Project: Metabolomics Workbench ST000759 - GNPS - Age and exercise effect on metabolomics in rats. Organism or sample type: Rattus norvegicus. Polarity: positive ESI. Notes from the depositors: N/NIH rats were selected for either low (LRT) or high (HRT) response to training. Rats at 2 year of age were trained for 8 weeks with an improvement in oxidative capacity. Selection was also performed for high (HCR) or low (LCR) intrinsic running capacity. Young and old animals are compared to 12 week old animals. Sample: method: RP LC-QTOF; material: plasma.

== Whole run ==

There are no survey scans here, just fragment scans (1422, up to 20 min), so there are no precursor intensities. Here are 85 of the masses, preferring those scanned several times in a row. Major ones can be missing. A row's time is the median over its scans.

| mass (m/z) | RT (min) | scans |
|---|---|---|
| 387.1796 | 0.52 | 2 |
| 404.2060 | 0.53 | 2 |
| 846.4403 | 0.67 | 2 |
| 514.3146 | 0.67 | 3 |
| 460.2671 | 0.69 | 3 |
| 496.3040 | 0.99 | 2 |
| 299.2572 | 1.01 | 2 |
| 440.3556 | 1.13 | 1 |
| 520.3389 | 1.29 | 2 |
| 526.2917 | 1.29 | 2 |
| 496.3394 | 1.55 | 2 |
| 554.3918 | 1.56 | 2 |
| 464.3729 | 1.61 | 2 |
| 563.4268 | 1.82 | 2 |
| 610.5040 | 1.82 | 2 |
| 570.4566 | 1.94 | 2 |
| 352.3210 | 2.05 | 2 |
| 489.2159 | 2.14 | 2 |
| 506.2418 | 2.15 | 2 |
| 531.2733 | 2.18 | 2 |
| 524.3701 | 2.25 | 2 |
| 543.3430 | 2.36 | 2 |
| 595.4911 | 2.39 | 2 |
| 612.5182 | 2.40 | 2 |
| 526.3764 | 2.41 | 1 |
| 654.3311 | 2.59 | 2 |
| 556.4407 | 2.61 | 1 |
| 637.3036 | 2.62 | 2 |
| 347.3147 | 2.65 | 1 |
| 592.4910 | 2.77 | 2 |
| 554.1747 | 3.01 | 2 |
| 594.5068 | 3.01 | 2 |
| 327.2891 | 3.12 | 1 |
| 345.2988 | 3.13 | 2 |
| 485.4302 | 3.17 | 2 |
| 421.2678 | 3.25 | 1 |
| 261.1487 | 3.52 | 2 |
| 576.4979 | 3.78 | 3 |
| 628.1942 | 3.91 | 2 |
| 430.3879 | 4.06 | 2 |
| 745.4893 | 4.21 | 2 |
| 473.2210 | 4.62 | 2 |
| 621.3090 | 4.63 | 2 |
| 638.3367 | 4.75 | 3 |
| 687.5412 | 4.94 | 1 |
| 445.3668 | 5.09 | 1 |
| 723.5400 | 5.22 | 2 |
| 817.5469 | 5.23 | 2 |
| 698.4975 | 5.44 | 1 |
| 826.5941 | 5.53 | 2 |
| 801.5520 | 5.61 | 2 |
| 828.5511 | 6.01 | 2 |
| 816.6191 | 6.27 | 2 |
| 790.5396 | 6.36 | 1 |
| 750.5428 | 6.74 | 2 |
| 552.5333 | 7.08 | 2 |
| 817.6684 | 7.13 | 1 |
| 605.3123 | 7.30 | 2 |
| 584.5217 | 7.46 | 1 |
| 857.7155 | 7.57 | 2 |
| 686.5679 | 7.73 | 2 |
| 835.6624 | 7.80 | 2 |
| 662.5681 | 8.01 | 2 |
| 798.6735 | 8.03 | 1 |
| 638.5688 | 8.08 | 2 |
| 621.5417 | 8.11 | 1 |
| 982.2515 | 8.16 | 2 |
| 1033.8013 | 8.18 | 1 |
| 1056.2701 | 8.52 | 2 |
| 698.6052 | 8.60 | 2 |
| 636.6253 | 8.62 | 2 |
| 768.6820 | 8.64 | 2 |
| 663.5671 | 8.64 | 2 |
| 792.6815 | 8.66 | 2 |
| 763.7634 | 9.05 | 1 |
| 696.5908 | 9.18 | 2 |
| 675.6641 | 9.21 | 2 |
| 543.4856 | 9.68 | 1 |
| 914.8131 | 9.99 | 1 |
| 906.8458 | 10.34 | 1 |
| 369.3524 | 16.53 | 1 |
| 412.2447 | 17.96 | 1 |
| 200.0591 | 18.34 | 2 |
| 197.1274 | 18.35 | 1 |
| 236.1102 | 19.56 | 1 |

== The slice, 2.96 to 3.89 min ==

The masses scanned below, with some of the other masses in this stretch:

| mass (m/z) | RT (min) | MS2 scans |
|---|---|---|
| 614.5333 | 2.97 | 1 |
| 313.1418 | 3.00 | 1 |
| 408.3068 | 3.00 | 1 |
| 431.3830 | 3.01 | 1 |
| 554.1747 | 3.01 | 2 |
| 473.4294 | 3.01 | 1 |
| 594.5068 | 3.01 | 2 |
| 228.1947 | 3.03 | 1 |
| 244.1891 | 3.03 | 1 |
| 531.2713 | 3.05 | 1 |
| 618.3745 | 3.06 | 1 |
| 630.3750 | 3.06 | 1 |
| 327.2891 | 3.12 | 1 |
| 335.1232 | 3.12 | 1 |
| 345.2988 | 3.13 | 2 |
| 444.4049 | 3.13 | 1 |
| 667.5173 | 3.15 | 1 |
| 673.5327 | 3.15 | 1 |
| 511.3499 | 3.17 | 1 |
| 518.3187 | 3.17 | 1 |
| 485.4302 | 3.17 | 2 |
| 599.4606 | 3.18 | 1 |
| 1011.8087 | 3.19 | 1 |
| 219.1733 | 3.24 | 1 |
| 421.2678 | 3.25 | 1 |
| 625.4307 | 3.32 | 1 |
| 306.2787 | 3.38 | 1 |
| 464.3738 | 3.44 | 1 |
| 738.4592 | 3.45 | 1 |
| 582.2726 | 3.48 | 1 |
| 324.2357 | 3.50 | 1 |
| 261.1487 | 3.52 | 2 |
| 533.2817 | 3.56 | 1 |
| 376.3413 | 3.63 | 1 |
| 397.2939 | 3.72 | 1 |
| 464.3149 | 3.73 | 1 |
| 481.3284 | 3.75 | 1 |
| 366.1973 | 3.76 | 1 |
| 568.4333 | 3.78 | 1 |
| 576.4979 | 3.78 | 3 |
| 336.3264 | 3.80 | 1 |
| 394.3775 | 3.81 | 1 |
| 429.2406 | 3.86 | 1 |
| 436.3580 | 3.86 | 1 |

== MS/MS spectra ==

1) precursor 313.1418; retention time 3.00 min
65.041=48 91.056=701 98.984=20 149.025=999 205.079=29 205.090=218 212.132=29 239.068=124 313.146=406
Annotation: Best ion formula, uncertain: C19H21O4+. A better scan would help confirm this.

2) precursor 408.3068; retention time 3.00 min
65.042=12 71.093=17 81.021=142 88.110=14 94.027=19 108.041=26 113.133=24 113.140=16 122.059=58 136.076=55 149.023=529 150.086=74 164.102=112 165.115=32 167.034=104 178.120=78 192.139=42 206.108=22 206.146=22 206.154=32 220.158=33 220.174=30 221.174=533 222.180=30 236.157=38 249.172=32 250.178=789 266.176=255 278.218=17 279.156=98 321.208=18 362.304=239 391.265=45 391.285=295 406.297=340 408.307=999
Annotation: Mass differences fit CH2O2 to 362.304. By mass alone: 136.076 C8H10NO+. No confident formula. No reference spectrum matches.

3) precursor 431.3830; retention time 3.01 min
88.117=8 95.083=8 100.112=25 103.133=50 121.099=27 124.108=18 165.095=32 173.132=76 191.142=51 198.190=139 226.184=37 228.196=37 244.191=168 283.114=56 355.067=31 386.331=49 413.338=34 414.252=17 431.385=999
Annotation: By mass alone: 173.132 C13H17+, 100.112 C6H14N+. No confident formula. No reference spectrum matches.

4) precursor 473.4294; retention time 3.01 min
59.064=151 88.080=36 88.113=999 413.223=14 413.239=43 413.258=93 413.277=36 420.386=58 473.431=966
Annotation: By mass alone: 88.113 C5H14N+. Formula candidates: C27H57N2O4+ 0.35. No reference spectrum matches.

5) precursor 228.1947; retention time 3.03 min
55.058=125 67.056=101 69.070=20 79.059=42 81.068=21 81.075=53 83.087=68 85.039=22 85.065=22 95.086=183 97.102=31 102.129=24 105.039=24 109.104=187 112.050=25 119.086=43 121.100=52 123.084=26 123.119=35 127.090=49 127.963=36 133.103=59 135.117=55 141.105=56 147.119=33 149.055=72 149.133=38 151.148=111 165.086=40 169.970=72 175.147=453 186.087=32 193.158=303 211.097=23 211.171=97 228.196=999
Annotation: The ion is C13H26NO2+. A better scan would help confirm this.

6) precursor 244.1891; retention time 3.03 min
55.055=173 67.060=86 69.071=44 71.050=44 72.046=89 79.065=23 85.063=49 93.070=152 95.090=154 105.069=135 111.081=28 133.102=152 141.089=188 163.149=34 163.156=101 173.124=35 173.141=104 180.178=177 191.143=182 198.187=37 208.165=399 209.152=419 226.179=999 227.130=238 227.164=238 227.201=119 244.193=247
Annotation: Best ion formula, uncertain: C13H26NO3+.

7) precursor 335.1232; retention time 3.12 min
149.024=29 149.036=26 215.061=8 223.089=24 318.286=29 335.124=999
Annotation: Best ion formula, uncertain: C19H20NaO4+. A better scan would help confirm this.

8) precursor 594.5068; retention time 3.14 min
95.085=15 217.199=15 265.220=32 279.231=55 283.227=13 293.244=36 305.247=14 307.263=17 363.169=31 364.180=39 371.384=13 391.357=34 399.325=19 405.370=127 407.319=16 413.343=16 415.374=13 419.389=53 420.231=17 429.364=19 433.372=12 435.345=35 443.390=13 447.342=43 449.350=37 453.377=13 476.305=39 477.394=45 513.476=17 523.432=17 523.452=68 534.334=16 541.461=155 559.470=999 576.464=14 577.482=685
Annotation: Ion C36H68NO5+, likely [M+NH4]+ of C36H64O5; structure open. Estimated probability 0.86.
Assigned peaks: 279.231: C18H31O2+ | 419.389: C28H51O2+ | 477.394: C30H53O4+ | 523.452: C36H59O2+ | 541.461: C36H61O3+ | 559.470: C36H63O4+ | 577.482: C36H65O5+

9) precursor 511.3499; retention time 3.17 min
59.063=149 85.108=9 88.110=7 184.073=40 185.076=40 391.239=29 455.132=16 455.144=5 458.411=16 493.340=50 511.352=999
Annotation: Best ion formula, uncertain: C24H52N2O7P+. This ion alone may not settle the call.

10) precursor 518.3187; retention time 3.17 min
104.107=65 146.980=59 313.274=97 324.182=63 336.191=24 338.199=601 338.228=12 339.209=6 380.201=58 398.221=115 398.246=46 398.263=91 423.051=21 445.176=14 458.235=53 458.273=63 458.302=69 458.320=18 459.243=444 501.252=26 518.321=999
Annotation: Tentatively the lipid LPC 16:0 (C24H50NO7P, [M+Na]+). Estimated probability 0.56.
Assigned peaks: 104.107: C5H14NO+ | 313.274: C19H37O3+ | 336.191: C13H32NNaO5P+ | 458.302: C22H46NNaO5P+ | 518.321: C24H50NNaO7P+ (precursor)

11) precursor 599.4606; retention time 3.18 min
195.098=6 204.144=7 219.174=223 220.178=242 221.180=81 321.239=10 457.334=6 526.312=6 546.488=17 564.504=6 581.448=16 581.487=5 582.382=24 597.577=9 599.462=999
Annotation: Best ion formula, uncertain: C36H64NaO5+. This ion alone may not settle the call.

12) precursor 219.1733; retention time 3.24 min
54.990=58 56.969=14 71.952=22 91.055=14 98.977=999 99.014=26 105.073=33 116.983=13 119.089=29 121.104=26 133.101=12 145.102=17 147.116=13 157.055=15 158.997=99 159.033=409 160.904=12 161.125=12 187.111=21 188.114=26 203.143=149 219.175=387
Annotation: The ion is C15H23O+. A better scan would help confirm this. Much of the strong signal is not assigned to this ion.

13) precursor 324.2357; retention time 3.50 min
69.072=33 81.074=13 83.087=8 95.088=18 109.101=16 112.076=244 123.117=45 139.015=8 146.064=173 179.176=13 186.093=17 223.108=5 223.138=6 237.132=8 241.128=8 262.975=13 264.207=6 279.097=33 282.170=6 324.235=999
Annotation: Best ion formula, uncertain: C19H34NOS+. Estimated probability 0.51.
Assigned peaks: 109.101: C8H13+ | 112.076: C6H10NO+ | 123.117: C9H15+ | 146.064: C6H12NOS+ | 324.235: C19H34NOS+ (precursor)

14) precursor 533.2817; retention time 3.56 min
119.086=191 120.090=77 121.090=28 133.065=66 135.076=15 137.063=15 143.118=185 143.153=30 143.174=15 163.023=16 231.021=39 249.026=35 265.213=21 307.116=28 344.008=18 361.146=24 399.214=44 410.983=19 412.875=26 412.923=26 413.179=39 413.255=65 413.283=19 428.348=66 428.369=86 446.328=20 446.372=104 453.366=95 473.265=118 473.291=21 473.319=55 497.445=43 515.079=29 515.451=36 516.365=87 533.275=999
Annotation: Mass differences fit C2H4O2 to 473.265. By mass alone: 119.086 C9H11+. No confident formula. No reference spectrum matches.

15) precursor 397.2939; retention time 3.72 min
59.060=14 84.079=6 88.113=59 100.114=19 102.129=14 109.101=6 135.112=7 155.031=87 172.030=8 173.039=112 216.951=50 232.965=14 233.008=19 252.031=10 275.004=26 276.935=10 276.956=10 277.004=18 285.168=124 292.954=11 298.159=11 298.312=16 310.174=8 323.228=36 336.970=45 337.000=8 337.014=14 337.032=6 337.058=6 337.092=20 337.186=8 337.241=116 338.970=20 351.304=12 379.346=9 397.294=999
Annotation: By mass alone: 109.101 C8H13+, 88.113 C5H14N+, 59.060 C2H7N2+. No confident formula. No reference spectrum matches.

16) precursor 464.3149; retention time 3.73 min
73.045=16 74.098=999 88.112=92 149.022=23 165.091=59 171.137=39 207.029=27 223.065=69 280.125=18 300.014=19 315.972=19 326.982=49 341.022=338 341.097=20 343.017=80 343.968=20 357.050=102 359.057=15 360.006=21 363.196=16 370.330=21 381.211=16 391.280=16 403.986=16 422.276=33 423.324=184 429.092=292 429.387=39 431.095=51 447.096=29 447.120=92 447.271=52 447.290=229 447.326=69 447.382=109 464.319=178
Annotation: Mass differences fit NH3 to 447.290. By mass alone: 88.112 C5H14N+. No confident formula. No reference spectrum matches.

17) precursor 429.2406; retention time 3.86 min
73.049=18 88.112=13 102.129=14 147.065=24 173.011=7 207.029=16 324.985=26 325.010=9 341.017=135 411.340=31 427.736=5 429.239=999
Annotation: Reads as siloxane background ion. Estimated probability 0.95.

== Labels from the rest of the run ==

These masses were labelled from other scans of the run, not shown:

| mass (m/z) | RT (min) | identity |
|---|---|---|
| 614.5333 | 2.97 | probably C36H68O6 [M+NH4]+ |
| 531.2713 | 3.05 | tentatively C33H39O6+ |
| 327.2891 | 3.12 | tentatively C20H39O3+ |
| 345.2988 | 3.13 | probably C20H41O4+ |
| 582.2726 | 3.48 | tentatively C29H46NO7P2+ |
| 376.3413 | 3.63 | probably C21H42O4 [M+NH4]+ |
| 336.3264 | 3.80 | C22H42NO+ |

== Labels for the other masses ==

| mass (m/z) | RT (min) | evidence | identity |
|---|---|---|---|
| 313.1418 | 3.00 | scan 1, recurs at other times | tentatively C19H21O4+ (perhaps background, or a peak's tail) |
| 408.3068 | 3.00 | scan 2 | unassigned |
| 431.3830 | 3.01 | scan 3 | unassigned |
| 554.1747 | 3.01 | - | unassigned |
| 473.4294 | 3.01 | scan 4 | unassigned |
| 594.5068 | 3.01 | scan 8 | probably C36H64O5 [M+NH4]+ |
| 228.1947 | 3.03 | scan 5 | probably C13H26NO2+ |
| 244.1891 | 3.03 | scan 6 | tentatively C13H26NO3+ |
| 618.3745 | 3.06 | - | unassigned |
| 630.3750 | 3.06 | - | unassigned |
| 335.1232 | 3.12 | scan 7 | tentatively C19H20NaO4+ |
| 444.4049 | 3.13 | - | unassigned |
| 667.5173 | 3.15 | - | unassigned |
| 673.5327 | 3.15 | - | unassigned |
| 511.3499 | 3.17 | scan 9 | tentatively C24H52N2O7P+ |
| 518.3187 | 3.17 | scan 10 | tentatively LPC 16:0, C24H50NO7P [M+Na]+ |
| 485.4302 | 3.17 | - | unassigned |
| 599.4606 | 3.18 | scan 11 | tentatively C36H64NaO5+ |
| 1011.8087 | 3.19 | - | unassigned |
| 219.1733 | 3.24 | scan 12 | probably C15H23O+ (the spectrum may be mixed) |
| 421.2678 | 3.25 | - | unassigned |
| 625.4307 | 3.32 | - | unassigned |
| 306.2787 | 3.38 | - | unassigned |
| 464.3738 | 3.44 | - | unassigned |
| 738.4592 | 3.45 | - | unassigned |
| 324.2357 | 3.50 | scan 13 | tentatively C19H34NOS+ |
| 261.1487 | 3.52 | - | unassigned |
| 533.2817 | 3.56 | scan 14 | unassigned |
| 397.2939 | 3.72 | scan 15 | unassigned |
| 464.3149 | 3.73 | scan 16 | unassigned |
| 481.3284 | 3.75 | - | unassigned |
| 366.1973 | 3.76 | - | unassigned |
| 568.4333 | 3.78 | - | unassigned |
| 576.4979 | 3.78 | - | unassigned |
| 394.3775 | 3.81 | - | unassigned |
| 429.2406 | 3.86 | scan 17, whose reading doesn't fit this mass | unassigned |
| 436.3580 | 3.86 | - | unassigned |